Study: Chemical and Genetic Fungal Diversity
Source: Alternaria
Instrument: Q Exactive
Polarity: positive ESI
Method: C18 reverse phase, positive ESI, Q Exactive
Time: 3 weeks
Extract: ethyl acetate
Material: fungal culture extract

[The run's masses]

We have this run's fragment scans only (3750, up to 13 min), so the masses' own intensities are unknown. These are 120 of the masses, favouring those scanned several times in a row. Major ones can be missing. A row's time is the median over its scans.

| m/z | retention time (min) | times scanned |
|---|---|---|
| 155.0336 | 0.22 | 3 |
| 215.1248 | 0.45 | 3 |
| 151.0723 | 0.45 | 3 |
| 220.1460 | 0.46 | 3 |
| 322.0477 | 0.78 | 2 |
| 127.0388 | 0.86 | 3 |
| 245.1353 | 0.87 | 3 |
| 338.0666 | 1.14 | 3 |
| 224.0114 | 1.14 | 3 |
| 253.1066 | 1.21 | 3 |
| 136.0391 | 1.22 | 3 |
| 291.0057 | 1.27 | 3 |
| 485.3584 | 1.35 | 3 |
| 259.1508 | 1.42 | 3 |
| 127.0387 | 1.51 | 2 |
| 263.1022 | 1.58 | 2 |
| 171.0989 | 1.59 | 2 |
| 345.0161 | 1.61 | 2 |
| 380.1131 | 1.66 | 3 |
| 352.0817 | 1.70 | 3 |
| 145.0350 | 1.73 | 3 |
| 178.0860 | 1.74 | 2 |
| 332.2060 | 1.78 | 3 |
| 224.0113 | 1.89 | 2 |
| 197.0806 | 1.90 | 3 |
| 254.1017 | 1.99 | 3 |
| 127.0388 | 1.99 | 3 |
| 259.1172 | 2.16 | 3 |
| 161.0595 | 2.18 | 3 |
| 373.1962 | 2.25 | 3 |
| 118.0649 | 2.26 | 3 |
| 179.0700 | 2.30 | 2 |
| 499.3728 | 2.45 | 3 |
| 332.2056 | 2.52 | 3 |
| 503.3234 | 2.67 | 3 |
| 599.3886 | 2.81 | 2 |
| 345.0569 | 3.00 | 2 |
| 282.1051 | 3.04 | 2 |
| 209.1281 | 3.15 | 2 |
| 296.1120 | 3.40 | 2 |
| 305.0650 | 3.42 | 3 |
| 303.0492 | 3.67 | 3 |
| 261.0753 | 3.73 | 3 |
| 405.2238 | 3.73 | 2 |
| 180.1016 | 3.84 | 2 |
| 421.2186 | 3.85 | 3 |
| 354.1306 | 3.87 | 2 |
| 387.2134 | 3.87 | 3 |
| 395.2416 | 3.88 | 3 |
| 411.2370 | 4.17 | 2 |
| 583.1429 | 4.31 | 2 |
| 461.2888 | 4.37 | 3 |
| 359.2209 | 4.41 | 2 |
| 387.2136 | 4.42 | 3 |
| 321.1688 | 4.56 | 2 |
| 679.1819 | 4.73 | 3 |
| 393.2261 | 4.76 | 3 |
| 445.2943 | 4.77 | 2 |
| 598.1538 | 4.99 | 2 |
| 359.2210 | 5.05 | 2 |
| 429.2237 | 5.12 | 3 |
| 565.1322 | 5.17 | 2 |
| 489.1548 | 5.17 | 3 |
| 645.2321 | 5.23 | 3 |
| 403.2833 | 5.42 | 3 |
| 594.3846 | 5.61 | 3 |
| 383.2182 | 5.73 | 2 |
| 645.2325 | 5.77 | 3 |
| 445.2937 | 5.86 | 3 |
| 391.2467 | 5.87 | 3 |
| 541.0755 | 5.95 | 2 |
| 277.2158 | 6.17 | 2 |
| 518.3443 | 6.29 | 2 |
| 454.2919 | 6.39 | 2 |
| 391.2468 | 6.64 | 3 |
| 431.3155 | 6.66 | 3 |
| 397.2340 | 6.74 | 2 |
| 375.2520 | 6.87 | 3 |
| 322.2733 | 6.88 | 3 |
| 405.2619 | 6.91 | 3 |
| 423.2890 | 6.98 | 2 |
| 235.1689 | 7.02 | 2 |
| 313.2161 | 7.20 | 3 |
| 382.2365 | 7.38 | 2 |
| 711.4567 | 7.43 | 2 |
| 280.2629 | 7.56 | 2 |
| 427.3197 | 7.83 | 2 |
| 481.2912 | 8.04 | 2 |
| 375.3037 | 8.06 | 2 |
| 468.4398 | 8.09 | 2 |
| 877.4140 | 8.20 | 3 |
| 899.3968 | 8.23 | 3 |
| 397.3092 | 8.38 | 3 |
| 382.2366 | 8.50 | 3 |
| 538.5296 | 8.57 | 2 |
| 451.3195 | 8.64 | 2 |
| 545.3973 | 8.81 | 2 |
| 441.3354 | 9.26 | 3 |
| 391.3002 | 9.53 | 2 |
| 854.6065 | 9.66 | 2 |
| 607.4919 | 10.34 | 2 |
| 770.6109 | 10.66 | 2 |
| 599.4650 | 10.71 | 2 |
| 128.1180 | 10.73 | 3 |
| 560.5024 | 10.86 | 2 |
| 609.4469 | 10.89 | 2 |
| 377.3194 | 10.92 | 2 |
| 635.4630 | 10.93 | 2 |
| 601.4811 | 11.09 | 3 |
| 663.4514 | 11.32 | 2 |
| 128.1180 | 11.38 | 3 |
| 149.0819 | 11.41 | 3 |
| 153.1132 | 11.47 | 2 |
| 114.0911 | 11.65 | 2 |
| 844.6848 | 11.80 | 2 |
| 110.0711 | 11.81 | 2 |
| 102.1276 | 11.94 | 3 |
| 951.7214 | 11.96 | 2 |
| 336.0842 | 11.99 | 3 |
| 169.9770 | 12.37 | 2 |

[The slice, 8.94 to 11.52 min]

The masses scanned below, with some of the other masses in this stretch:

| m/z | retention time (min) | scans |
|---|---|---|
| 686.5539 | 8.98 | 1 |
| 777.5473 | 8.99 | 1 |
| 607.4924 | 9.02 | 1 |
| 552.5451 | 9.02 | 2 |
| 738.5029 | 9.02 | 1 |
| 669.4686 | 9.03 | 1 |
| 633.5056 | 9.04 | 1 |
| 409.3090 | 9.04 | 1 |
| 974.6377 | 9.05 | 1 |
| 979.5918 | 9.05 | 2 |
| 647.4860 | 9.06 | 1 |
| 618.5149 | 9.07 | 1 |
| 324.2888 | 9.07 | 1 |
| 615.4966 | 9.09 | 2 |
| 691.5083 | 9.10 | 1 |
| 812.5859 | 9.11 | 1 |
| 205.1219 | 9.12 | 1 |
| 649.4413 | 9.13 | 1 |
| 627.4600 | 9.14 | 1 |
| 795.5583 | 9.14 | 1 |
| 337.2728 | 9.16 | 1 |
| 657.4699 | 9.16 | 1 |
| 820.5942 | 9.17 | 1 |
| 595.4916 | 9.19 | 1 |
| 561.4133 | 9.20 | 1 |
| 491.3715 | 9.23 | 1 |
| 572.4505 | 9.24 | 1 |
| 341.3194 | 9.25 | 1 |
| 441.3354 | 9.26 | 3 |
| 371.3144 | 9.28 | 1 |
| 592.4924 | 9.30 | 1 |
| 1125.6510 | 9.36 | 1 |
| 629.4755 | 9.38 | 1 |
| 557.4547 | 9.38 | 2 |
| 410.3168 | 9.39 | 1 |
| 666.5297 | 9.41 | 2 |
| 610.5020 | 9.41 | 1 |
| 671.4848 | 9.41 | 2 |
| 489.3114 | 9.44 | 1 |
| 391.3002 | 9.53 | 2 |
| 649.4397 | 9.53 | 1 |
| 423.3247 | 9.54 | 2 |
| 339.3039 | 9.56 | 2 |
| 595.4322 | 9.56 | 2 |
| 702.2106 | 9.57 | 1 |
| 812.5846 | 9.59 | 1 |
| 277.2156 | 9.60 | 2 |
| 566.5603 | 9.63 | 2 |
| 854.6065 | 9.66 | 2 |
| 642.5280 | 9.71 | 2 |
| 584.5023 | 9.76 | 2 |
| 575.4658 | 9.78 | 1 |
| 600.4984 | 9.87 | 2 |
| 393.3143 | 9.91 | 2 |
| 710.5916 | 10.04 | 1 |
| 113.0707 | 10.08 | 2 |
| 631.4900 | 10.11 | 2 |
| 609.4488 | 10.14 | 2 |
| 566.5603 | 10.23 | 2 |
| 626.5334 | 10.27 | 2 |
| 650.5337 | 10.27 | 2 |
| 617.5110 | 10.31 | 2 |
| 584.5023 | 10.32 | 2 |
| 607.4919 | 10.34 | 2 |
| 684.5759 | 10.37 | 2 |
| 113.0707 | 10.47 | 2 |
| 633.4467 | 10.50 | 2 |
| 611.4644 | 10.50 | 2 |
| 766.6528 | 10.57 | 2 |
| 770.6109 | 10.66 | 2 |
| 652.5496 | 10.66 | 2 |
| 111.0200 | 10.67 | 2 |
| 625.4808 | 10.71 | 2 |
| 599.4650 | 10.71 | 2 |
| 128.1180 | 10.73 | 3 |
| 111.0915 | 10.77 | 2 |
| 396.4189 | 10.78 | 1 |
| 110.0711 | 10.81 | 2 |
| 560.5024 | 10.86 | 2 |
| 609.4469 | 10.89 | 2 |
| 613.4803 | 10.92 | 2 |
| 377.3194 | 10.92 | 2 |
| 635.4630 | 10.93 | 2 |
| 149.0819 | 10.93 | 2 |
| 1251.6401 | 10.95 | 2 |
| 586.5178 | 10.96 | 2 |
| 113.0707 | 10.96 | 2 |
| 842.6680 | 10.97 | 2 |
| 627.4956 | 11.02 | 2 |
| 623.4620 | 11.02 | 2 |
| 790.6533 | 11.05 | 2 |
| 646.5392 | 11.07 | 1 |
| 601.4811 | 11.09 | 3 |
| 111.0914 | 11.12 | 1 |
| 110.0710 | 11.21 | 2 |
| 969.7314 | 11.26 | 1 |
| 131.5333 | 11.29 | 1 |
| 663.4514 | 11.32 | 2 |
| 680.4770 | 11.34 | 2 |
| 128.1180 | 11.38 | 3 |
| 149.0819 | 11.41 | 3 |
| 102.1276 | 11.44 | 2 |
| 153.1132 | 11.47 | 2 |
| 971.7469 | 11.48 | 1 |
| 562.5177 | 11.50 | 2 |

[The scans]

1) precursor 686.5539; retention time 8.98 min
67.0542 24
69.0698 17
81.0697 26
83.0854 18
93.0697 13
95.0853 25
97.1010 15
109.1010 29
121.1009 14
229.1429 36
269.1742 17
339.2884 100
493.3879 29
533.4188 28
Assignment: Best ion formula, uncertain: C39H76NO8+.
Annotated peaks:
- 339.2884 C21H39O3+
- 269.1742 C15H25O4+
- 229.1429 C12H21O4+
- 109.1010 C8H13+
- 97.1010 C7H13+
- 95.0853 C7H11+
- 93.0697 C7H9+
- 83.0854 C6H11+
- 81.0697 C6H9+
- 69.0698 C5H9+
- 67.0542 C5H7+

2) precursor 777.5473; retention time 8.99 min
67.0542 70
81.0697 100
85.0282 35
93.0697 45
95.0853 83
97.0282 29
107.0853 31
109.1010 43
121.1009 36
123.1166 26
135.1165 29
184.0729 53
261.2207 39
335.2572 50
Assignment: By mass alone: 135.1165 C10H15+, 123.1166 C9H15+, 109.1010 C8H13+, 107.0853 C8H11+, 97.0282 C5H5O2+, 95.0853 C7H11+, 93.0697 C7H9+, 85.0282 C4H5O2+, 81.0697 C6H9+, 67.0542 C5H7+. No formula scored well. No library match.

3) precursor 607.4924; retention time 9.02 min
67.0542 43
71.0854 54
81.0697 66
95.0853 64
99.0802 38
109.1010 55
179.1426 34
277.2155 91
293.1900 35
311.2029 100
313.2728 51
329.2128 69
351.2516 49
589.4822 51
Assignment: Composition C37H67O6+; not identified further. Class: Glycerolipids.
Annotated peaks:
- 589.4822 C37H65O5+ loss of H2O
- 351.2516 C21H35O4+
- 313.2728 C19H37O3+
- 293.1900 C21H25O+
- 277.2155 C18H29O2+
- 179.1426 C12H19O+
- 109.1010 C8H13+
- 99.0802 C6H11O+
- 95.0853 C7H11+
- 81.0697 C6H9+
- 71.0854 C5H11+
- 67.0542 C5H7+

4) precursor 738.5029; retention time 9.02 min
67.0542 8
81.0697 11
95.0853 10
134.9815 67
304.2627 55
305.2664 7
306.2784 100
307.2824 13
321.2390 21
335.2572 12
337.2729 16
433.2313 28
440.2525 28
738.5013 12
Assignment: Ion C39H74NNaO8P+, likely [M+Na]+ of C39H74NO8P; structure open.
Annotated peaks:
- 738.5013 C39H74NNaO8P+ (precursor)
- 440.2525 C21H40NNaO5P+
- 433.2313 C19H39NaO7P+
- 337.2729 C21H37O3+
- 335.2572 C21H35O3+
- 321.2390 C18H34NaO3+
- 306.2784 C20H36NO+
- 304.2627 C20H34NO+
- 134.9815 CH5NaO4P+
- 95.0853 C7H11+
- 81.0697 C6H9+
- 67.0542 C5H7+

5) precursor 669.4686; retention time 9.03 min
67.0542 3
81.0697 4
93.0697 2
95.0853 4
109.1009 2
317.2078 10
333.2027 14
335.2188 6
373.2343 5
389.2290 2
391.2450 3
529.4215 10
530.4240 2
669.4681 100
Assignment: Best ion formula, uncertain: C39H66NaO7+.
Annotated peaks:
- 669.4681 C39H66NaO7+ (precursor)
- 529.4215 C32H58NaO4+
- 391.2450 C21H36NaO5+
- 389.2290 C21H34NaO5+
- 373.2343 C21H34NaO4+
- 335.2188 C18H32NaO4+
- 333.2027 C18H30NaO4+
- 317.2078 C18H30NaO3+
- 109.1009 C8H13+
- 95.0853 C7H11+
- 93.0697 C7H9+
- 81.0697 C6H9+
- 67.0542 C5H7+

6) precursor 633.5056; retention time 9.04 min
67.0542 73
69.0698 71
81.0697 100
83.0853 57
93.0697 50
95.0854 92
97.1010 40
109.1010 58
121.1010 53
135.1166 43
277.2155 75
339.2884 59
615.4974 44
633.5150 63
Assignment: Ranked ion formulas (unconfirmed): C39H69O6+, score 0.78; C37H70NaO6+, score 0.14. Top candidate: [M+H]+ of C39H68O6. Assuming C39H69O6+: peaks explained: 615.4974 C39H67O5+, 339.2884 C21H39O3+, 277.2155 C18H29O2+, 135.1166 C10H15+, 109.1010 C8H13+, 97.1010 C7H13+, 95.0854 C7H11+, 93.0697 C7H9+, 83.0853 C6H11+, 81.0697 C6H9+, 69.0698 C5H9+, 67.0542 C5H7+. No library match.

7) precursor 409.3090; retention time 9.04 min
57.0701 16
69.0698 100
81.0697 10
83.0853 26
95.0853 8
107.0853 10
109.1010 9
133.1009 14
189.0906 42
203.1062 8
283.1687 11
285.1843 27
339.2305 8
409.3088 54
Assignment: Ion C28H41O2+, likely [M+H]+ of C28H40O2; structure open. Class: Steroids and steroid derivatives.
Annotated peaks:
- 409.3088 C28H41O2+ (precursor)
- 339.2305 C23H31O2+ loss of C5H10
- 285.1843 C19H25O2+
- 283.1687 C19H23O2+
- 203.1062 C13H15O2+
- 189.0906 C12H13O2+
- 133.1009 C10H13+
- 109.1010 C8H13+
- 107.0853 C8H11+
- 95.0853 C7H11+
- 83.0853 C6H11+
- 81.0697 C6H9+
- 69.0698 C5H9+
- 57.0701 C4H9+
Structure candidates for C28H40O2 [M+H]+, most likely first:
- ganodesterone, CC(C)C(C)C=CC(C)C1CCC2C3=CC(=O)C4=CC(=O)CCC4(C)C3CCC21C, p=14%
- CC(C)C(C)C=CC(C)C1CCC2C3=C(CCC21C)C1(C)CCC(=O)CC1=CC3=O (in silico), p=10%
- none of these, p=76%

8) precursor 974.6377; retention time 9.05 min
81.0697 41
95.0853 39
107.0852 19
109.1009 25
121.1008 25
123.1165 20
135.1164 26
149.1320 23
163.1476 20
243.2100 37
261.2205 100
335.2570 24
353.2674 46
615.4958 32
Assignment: By mass alone: 163.1476 C12H19+, 149.1320 C11H17+, 135.1164 C10H15+, 123.1165 C9H15+, 109.1009 C8H13+, 107.0852 C8H11+, 95.0853 C7H11+, 81.0697 C6H9+. No formula scored well. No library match.

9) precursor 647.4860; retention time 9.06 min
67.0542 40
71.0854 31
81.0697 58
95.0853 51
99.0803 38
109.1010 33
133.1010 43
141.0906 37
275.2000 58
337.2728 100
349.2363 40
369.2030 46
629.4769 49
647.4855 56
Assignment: Neutral losses: H2O to 629.4769. By mass alone: 141.0906 C8H13O2+, 133.1010 C10H13+, 109.1010 C8H13+, 99.0803 C6H11O+, 95.0853 C7H11+, 81.0697 C6H9+, 71.0854 C5H11+, 67.0542 C5H7+. No formula scored well. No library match. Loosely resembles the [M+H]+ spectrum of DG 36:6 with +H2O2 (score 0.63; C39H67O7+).

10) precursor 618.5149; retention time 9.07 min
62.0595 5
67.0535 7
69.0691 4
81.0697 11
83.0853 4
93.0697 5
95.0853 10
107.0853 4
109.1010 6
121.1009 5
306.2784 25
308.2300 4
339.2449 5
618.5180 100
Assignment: By mass alone: 109.1010 C8H13+, 107.0853 C8H11+, 95.0853 C7H11+, 93.0697 C7H9+, 83.0853 C6H11+, 81.0697 C6H9+, 67.0535 C5H7+, 62.0595 C2H8NO+. No formula scored well. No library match.

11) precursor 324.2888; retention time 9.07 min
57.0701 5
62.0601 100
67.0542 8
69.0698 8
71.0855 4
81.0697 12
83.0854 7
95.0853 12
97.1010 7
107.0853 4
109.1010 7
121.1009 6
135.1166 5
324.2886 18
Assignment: A weak lead: NAE 18:2, C20H37NO2, [M+H]+.
Annotated peaks:
- 324.2886 C20H38NO2+ (precursor)
- 135.1166 C10H15+
- 109.1010 C8H13+
- 107.0853 C8H11+
- 97.1010 C7H13+
- 95.0853 C7H11+
- 83.0854 C6H11+
- 81.0697 C6H9+
- 71.0855 C5H11+
- 69.0698 C5H9+
- 67.0542 C5H7+
- 62.0601 C2H8NO+
- 57.0701 C4H9+

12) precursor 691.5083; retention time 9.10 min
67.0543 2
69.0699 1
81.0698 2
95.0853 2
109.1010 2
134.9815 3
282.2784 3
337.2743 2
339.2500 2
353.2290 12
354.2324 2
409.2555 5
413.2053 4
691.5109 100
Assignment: By mass alone: 109.1010 C8H13+, 95.0853 C7H11+, 81.0698 C6H9+, 69.0699 C5H9+, 67.0543 C5H7+. No formula scored well. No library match.

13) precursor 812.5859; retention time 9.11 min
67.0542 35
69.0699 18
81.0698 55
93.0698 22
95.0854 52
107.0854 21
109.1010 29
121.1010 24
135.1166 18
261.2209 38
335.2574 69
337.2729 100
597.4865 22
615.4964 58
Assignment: By mass alone: 135.1166 C10H15+, 109.1010 C8H13+, 107.0854 C8H11+, 95.0854 C7H11+, 93.0698 C7H9+, 81.0698 C6H9+, 69.0699 C5H9+, 67.0542 C5H7+. No formula scored well. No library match.

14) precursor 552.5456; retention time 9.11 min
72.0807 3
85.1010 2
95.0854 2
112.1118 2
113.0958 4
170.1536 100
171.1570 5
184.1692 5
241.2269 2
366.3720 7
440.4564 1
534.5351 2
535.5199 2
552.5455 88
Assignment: Ion C34H70N3O2+, likely [M+H]+ of C34H69N3O2; structure open. Class: Fatty Acyls.
Annotated peaks:
- 552.5455 C34H70N3O2+ (precursor)
- 366.3720 C24H48NO+
- 184.1692 C11H22NO+
- 170.1536 C10H20NO+
- 113.0958 C7H13O+
Structure candidates for C34H69N3O2 [M+H]+, most likely first:
- CCCCCCCCCCCCCCCCCCCC(=O)NCCCCNCCCNC(=O)CCCCCC (in silico), p=12%
- none of these, p=88%

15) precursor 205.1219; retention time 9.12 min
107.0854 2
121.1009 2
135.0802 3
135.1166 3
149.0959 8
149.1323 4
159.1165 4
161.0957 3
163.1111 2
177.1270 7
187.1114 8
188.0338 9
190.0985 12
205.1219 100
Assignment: Composition C13H17O2+; not identified further.
Annotated peaks:
- 205.1219 C13H17O2+ (precursor)
- 190.0985 C12H14O2+•
- 187.1114 C13H15O+ loss of H2O
- 177.1270 C12H17O+ loss of CO
- 163.1111 C11H15O+ loss of C2H2O
- 161.0957 C11H13O+ loss of C2H4O
- 159.1165 C12H15+ loss of CH2O2
- 149.1323 C11H17+ loss of C2O2
- 149.0959 C10H13O+ loss of C3H4O
- 135.1166 C10H15+ loss of C3H2O2
- 135.0802 C9H11O+ loss of C4H6O
- 107.0854 C8H11+ loss of C5H6O2
Structure candidates for C13H16O2 [M+H]+, most likely first:
- 2,5,7,8-tetramethyl-2H-chromen-6-ol, Cc1c(C)c2c(c(C)c1O)C=CC(C)O2, p=26%
- none of these, p=74%

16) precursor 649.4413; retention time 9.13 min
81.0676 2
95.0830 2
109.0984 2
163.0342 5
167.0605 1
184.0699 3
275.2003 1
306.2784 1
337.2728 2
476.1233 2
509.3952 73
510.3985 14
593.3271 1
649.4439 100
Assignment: Best ion formula, uncertain: C39H62NaO6+. Another ion of the same compound would help confirm this.
Annotated peaks:
- 649.4439 C39H62NaO6+ (precursor)
- 509.3952 C32H54NaO3+

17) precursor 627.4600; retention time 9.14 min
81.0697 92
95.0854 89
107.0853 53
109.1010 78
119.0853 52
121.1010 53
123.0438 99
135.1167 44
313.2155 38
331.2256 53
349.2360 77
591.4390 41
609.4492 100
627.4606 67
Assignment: Best ion formula, uncertain: C39H63O6+.
Annotated peaks:
- 627.4606 C39H63O6+ (precursor)
- 609.4492 C39H61O5+ loss of H2O
- 591.4390 C39H59O4+ loss of 2 H2O
- 349.2360 C21H33O4+
- 331.2256 C21H31O3+
- 313.2155 C21H29O2+
- 135.1167 C10H15+
- 123.0438 C7H7O2+
- 119.0853 C9H11+
- 109.1010 C8H13+
- 107.0853 C8H11+
- 95.0854 C7H11+
- 81.0697 C6H9+

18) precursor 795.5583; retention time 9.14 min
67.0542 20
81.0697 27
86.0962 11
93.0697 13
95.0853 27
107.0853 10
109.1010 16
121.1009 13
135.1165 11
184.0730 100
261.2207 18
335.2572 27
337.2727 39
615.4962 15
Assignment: Best ion formula, uncertain: C42H81N2NaO8P+. Another ion of the same compound would help confirm this.
Annotated peaks:
- 261.2207 C18H29O+
- 135.1165 C10H15+
- 109.1010 C8H13+
- 107.0853 C8H11+
- 95.0853 C7H11+
- 93.0697 C7H9+
- 86.0962 C5H12N+
- 81.0697 C6H9+
- 67.0542 C5H7+

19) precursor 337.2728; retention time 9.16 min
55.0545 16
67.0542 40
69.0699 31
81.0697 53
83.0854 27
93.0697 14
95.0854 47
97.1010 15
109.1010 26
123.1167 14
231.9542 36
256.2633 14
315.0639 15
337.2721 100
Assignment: Composition C21H37O3+; not identified further.
Annotated peaks:
- 337.2721 C21H37O3+ (precursor)
- 123.1167 C9H15+
- 109.1010 C8H13+
- 97.1010 C7H13+
- 95.0854 C7H11+
- 93.0697 C7H9+
- 83.0854 C6H11+
- 81.0697 C6H9+
- 69.0699 C5H9+
- 67.0542 C5H7+
- 55.0545 C4H7+

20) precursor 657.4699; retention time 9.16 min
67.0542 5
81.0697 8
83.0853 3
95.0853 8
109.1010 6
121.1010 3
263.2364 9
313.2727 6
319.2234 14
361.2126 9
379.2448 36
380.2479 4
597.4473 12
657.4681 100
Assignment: Ion C38H66NaO7+, likely [M+Na]+ of C38H66O7; structure open.
Annotated peaks:
- 657.4681 C38H66NaO7+ (precursor)
- 597.4473 C36H62NaO5+ loss of C2H4O2
- 379.2448 C20H36NaO5+
- 319.2234 C18H32NaO3+
- 313.2727 C19H37O3+
- 263.2364 C18H31O+
- 109.1010 C8H13+
- 95.0853 C7H11+
- 83.0853 C6H11+
- 81.0697 C6H9+
- 67.0542 C5H7+

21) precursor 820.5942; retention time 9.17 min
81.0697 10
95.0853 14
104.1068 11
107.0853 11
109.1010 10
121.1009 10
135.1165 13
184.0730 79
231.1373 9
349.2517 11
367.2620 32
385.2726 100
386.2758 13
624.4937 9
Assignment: By mass alone: 135.1165 C10H15+, 109.1010 C8H13+, 107.0853 C8H11+, 104.1068 C5H14NO+, 95.0853 C7H11+, 81.0697 C6H9+. No formula scored well. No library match.

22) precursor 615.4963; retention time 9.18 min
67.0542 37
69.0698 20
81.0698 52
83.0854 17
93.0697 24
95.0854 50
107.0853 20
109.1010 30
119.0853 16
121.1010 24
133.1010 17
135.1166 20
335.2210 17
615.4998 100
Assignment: Composition C39H67O5+; not identified further. Class: Glycerolipids.
Annotated peaks:
- 615.4998 C39H67O5+ (precursor)
- 335.2210 C20H31O4+
- 135.1166 C10H15+
- 133.1010 C10H13+
- 119.0853 C9H11+
- 109.1010 C8H13+
- 107.0853 C8H11+
- 95.0854 C7H11+
- 93.0697 C7H9+
- 83.0854 C6H11+
- 81.0698 C6H9+
- 69.0698 C5H9+
- 67.0542 C5H7+

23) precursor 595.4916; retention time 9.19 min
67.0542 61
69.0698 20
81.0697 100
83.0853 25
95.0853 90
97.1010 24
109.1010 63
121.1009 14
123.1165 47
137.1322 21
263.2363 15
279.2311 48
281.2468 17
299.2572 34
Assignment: Best ion formula, uncertain: C36H67O6+.
Annotated peaks:
- 299.2572 C18H35O3+
- 281.2468 C18H33O2+
- 279.2311 C18H31O2+
- 263.2363 C18H31O+
- 137.1322 C10H17+
- 123.1165 C9H15+
- 109.1010 C8H13+
- 97.1010 C7H13+
- 95.0853 C7H11+
- 83.0853 C6H11+
- 81.0697 C6H9+
- 69.0698 C5H9+
- 67.0542 C5H7+

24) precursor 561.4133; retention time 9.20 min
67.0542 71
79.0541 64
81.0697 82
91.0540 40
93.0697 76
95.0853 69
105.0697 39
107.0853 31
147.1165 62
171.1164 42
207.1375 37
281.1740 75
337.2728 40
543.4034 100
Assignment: Composition C34H57O6+; not identified further.
Annotated peaks:
- 543.4034 C34H55O5+ loss of H2O
- 337.2728 C21H37O3+
- 281.1740 C16H25O4+
- 207.1375 C13H19O2+
- 171.1164 C13H15+
- 147.1165 C11H15+
- 107.0853 C8H11+
- 105.0697 C8H9+
- 95.0853 C7H11+
- 93.0697 C7H9+
- 91.0540 C7H7+
- 81.0697 C6H9+
- 79.0541 C6H7+
- 67.0542 C5H7+

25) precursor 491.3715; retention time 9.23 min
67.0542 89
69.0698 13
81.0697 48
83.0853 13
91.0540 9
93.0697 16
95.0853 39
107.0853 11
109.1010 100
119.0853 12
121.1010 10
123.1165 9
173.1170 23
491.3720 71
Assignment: Composition C30H51O5+; not identified further.
Annotated peaks:
- 491.3720 C30H51O5+ (precursor)
- 173.1170 C9H17O3+
- 123.1165 C9H15+
- 119.0853 C9H11+
- 109.1010 C8H13+
- 107.0853 C8H11+
- 95.0853 C7H11+
- 93.0697 C7H9+
- 91.0540 C7H7+
- 83.0853 C6H11+
- 81.0697 C6H9+
- 69.0698 C5H9+
- 67.0542 C5H7+

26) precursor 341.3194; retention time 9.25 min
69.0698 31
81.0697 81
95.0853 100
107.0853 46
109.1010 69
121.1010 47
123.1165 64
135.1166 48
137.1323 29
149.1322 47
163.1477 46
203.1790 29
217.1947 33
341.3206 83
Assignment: Composition C25H41+; not identified further.
Annotated peaks:
- 341.3206 C25H41+ (precursor)
- 217.1947 C16H25+
- 203.1790 C15H23+
- 163.1477 C12H19+
- 149.1322 C11H17+
- 137.1323 C10H17+
- 135.1166 C10H15+
- 123.1165 C9H15+
- 109.1010 C8H13+
- 107.0853 C8H11+
- 95.0853 C7H11+
- 81.0697 C6H9+
- 69.0698 C5H9+

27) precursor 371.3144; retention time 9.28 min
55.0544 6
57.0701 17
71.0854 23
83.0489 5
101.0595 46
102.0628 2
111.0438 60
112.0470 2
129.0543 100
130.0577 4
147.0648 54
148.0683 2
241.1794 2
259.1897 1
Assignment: Di(2-ethylhexyl) adipate, C22H42O4, [M+H]+, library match (level 2). SMILES C(C)CCC(CC)COC(=O)CCCCC(=O)OCC(CC)CCCC. Belongs to Lipids and lipid-like molecules > Fatty Acyls.
Annotated peaks:
- 259.1897 C14H27O4+ from *OC(=O)CCCCC(=O)OCC(CC)CCCC
- 241.1794 C14H25O3+ from *C(=O)CCCCC(=O)OCC(CC)CCCC
- 147.0648 C6H11O4+
- 129.0543 C6H9O3+
- 111.0438 C6H7O2+
- 101.0595 C5H9O2+
- 83.0489 C5H7O+
- 71.0854 C5H11+
- 57.0701 C4H9+ from *CCCC
- 55.0544 C4H7+

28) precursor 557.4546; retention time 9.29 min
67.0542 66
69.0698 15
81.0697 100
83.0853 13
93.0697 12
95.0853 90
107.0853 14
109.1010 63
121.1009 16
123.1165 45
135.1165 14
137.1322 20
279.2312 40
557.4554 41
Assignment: Composition C36H61O4+; not identified further. Class: Fatty Acyls.
Annotated peaks:
- 557.4554 C36H61O4+ (precursor)
- 279.2312 C18H31O2+
- 137.1322 C10H17+
- 135.1165 C10H15+
- 123.1165 C9H15+
- 109.1010 C8H13+
- 107.0853 C8H11+
- 95.0853 C7H11+
- 93.0697 C7H9+
- 83.0853 C6H11+
- 81.0697 C6H9+
- 69.0698 C5H9+
- 67.0542 C5H7+

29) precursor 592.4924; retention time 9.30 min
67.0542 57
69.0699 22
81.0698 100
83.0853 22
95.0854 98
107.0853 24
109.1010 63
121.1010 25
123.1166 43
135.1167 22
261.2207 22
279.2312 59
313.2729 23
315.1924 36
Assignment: Ion C36H66NO5+, likely [M+NH4]+ of C36H62O5; structure open.
Annotated peaks:
- 313.2729 C19H37O3+
- 279.2312 C18H31O2+
- 261.2207 C18H29O+
- 135.1167 C10H15+
- 123.1166 C9H15+
- 109.1010 C8H13+
- 107.0853 C8H11+
- 95.0854 C7H11+
- 83.0853 C6H11+
- 81.0698 C6H9+
- 69.0699 C5H9+
- 67.0542 C5H7+

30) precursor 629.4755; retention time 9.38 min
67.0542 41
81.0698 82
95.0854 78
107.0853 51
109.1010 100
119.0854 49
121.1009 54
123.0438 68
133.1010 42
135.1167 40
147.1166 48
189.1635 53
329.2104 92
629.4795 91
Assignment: Best ion formula, uncertain: C39H65O6+. Another ion of the same compound would help confirm this.
Annotated peaks:
- 629.4795 C39H65O6+ (precursor)
- 329.2104 C21H29O3+
- 189.1635 C14H21+
- 147.1166 C11H15+
- 135.1167 C10H15+
- 133.1010 C10H13+
- 123.0438 C7H7O2+
- 119.0854 C9H11+
- 109.1010 C8H13+
- 107.0853 C8H11+
- 95.0854 C7H11+
- 81.0698 C6H9+
- 67.0542 C5H7+

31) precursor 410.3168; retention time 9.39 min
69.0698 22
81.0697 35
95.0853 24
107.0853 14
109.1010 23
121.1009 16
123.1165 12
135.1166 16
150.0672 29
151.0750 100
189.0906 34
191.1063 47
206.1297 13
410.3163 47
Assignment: Level 4: C28H42O2+.
Annotated peaks:
- 410.3163 C28H42O2+ (precursor)
- 206.1297 C13H18O2+•
- 191.1063 C12H15O2+
- 189.0906 C12H13O2+
- 151.0750 C9H11O2+
- 150.0672 C9H10O2+•
- 135.1166 C10H15+
- 123.1165 C9H15+
- 109.1010 C8H13+
- 107.0853 C8H11+
- 95.0853 C7H11+
- 81.0697 C6H9+
- 69.0698 C5H9+

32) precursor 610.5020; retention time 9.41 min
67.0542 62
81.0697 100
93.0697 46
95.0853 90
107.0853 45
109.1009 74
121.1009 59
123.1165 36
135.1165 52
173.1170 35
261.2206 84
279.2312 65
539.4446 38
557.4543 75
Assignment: Composition C36H68NO6+; not identified further.
Annotated peaks:
- 557.4543 C36H61O4+ loss of 2 H2O + NH3
- 539.4446 C36H59O3+
- 279.2312 C18H31O2+
- 261.2206 C18H29O+
- 173.1170 C9H17O3+
- 135.1165 C10H15+
- 123.1165 C9H15+
- 109.1009 C8H13+
- 107.0853 C8H11+
- 95.0853 C7H11+
- 93.0697 C7H9+
- 81.0697 C6H9+
- 67.0542 C5H7+

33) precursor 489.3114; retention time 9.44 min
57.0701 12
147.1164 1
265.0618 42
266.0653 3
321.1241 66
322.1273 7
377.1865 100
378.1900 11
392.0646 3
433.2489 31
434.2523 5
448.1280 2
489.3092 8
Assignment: Ion C29H46O4P+, likely [M+H]+ of C29H45O4P; structure open. Class: Organic phosphoric acids and derivatives.
Annotated peaks:
- 489.3092 C29H46O4P+ (precursor)
- 433.2489 C25H38O4P+ loss of C4H8
- 377.1865 C21H30O4P+
- 321.1241 C17H22O4P+
- 265.0618 C13H14O4P+
- 57.0701 C4H9+

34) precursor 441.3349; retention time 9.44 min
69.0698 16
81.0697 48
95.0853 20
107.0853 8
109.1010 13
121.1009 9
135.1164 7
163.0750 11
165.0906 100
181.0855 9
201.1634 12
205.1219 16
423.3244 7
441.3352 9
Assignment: Ion C29H45O3+, likely [M+H]+ of C29H44O3; structure open.
Annotated peaks:
- 441.3352 C29H45O3+ (precursor)
- 423.3244 C29H43O2+ loss of H2O
- 205.1219 C13H17O2+
- 201.1634 C15H21+
- 181.0855 C10H13O3+
- 165.0906 C10H13O2+
- 163.0750 C10H11O2+
- 135.1164 C10H15+
- 109.1010 C8H13+
- 107.0853 C8H11+
- 95.0853 C7H11+
- 81.0697 C6H9+
- 69.0698 C5H9+
Structure candidates for C29H44O3 [M+H]+, most likely first:
- Vatiquinone, CC(C)=CCCC(C)=CCCC(C)=CCCC(C)(O)CCC1=C(C)C(=O)C(C)=C(C)C1=O, p=41%
- 13'-hydroxy-alpha-tocotrienol, CC(=CCCC(C)=CCCC(C)=CCCC1(C)CCc2c(C)c(O)c(C)c(C)c2O1)CO, p=13%
- CC(C)=CCCC(C)=CCCC(C)=CCCC1(C)CCc2c(CO)c(O)c(C)c(C)c2O1, p=6%
- none of these, p=40%

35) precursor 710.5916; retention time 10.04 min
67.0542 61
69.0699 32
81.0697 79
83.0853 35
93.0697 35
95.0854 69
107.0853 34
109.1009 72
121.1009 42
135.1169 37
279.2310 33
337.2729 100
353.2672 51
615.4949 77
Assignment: By mass alone: 135.1169 C10H15+, 109.1009 C8H13+, 107.0853 C8H11+, 95.0854 C7H11+, 93.0697 C7H9+, 83.0853 C6H11+, 81.0697 C6H9+, 69.0699 C5H9+, 67.0542 C5H7+. No formula scored well. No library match.

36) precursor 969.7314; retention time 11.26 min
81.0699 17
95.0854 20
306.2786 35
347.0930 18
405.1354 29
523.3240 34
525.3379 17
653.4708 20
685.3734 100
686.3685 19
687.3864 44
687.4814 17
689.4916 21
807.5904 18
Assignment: By mass alone: 95.0854 C7H11+, 81.0699 C6H9+. No formula scored well. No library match.

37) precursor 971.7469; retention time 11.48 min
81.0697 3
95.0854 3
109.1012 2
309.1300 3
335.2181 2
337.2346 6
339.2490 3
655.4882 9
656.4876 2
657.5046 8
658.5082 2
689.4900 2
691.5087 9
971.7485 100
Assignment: By mass alone: 109.1012 C8H13+, 95.0854 C7H11+, 81.0697 C6H9+. No formula scored well. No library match.

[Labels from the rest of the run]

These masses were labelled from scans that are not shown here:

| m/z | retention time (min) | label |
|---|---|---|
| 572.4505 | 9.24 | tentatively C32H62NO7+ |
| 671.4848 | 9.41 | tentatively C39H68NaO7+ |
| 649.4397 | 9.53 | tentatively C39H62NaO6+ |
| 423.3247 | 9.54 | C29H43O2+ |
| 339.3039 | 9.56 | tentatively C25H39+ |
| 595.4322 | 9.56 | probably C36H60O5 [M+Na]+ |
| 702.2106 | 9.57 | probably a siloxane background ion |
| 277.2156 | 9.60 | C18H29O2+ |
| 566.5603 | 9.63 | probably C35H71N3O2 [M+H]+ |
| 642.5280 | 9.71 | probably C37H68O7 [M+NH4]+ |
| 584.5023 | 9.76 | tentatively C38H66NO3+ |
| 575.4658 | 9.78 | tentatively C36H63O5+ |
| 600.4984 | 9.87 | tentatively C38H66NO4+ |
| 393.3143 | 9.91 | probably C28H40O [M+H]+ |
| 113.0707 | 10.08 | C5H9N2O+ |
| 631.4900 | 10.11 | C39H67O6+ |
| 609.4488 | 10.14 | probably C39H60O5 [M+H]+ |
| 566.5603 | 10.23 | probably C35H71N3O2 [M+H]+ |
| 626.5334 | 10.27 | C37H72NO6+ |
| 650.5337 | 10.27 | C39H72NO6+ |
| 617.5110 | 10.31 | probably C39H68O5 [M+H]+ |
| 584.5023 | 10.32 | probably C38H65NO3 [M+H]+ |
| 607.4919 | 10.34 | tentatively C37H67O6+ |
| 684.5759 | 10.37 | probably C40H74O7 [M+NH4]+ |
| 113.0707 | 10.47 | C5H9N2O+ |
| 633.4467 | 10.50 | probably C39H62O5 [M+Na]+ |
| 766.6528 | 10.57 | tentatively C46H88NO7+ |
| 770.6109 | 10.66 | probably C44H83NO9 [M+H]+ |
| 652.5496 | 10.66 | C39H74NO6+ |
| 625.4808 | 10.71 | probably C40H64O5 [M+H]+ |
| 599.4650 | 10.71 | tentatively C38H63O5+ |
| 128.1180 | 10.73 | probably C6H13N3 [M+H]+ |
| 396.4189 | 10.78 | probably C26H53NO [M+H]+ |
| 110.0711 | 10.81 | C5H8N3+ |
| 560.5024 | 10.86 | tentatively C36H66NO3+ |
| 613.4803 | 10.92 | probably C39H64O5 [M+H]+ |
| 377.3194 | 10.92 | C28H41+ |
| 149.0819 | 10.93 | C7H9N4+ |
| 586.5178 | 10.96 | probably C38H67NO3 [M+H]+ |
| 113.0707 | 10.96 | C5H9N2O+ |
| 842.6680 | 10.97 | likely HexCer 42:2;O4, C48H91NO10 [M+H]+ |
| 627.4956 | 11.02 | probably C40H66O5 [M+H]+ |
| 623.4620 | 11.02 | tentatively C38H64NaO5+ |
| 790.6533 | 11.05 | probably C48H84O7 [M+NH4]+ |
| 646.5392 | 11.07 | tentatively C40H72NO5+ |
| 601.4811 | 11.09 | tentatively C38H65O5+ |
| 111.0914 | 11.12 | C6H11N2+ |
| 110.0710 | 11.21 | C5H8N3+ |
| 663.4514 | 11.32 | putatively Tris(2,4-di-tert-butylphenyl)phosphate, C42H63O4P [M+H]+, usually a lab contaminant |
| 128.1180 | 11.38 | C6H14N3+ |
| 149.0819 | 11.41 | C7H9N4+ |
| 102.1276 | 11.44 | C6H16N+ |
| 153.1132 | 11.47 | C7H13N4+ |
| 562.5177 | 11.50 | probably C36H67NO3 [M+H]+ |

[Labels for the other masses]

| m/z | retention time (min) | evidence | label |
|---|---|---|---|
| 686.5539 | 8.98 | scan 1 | tentatively C39H76NO8+ |
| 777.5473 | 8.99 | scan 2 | unassigned |
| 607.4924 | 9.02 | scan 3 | C37H67O6+ |
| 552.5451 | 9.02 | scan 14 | probably C34H69N3O2 [M+H]+ |
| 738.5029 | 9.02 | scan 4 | probably C39H74NO8P [M+Na]+ |
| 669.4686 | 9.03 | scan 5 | tentatively C39H66NaO7+ |
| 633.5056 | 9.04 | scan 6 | unassigned |
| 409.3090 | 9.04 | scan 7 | probably C28H40O2 [M+H]+ |
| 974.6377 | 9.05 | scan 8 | unassigned |
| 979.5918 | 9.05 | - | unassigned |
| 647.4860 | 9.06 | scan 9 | unassigned |
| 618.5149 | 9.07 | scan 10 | unassigned |
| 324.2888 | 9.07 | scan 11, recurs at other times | tentatively NAE 18:2, C20H37NO2 [M+H]+ (perhaps background, or a peak's tail) |
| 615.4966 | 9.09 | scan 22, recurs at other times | C39H67O5+ (perhaps background, or a peak's tail) |
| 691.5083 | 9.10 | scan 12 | unassigned |
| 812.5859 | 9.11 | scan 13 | unassigned |
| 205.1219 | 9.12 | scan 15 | C13H17O2+ |
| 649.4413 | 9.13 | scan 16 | tentatively C39H62NaO6+ |
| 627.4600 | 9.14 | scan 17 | tentatively C39H63O6+ |
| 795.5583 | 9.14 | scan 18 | tentatively C42H81N2NaO8P+ |
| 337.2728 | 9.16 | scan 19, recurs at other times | C21H37O3+ (perhaps background, or a peak's tail) |
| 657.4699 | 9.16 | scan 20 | probably C38H66O7 [M+Na]+ |
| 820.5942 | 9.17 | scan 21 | unassigned |
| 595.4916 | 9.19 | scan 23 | tentatively C36H67O6+ |
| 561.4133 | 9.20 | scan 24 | C34H57O6+ |
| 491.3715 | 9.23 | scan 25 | C30H51O5+ |
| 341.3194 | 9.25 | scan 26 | C25H41+ |
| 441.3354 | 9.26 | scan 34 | probably C29H44O3 [M+H]+ |
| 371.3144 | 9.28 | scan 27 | putatively Di(2-ethylhexyl) adipate, C22H42O4 [M+H]+, usually a lab contaminant |
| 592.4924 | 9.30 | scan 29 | probably C36H62O5 [M+NH4]+ |
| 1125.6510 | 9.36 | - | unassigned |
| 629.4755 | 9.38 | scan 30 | tentatively C39H65O6+ |
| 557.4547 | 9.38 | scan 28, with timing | probably [M+H-H2O]+ of the molecule that gives 592.4924 (C36H62O5) |
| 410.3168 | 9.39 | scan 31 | C28H42O2+ |
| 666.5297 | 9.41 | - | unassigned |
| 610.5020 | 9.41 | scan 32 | C36H68NO6+ |
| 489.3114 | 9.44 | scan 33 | probably C29H45O4P [M+H]+ |
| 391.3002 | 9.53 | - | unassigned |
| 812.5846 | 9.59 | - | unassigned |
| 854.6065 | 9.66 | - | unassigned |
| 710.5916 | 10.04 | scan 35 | unassigned |
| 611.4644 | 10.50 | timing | probably [M+H]+ of the molecule that gives 633.4467 (C39H62O5) |
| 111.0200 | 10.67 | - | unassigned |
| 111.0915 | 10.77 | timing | probably [M+H-NH3]+ of the molecule that gives 128.1180 (C6H13N3) |
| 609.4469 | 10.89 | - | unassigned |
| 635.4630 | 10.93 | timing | probably [M+Na]+ of the molecule that gives 613.4803 (C39H64O5) |
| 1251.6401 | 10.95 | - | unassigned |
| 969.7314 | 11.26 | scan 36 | unassigned |
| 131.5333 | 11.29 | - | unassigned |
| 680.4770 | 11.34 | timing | probably [M+NH4]+ of the molecule that gives 663.4514 (putatively Tris(2,4-di-tert-butylphenyl)phosphate), usually a lab contaminant |
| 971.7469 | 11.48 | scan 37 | unassigned |

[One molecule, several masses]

- At 9.30 min, 2 masses probably come from one molecule, C36H62O5: 592.4924 [M+NH4]+ and 557.4547 [M+H-H2O]+.
- At 10.50 min, 2 masses probably come from one molecule, C39H62O5: 633.4467 [M+Na]+ and 611.4644 [M+H]+.
- At 10.73 min, 2 masses probably come from one molecule, C6H13N3: 128.1180 [M+H]+ and 111.0915 [M+H-NH3]+.
- At 10.92 min, 2 masses probably come from one molecule, C39H64O5: 613.4803 [M+H]+ and 635.4630 [M+Na]+.
- At 11.32 min, 2 masses probably come from one molecule, putatively Tris(2,4-di-tert-butylphenyl)phosphate (C42H63O4P), usually a lab contaminant: 663.4514 [M+H]+ and 680.4770 [M+NH4]+.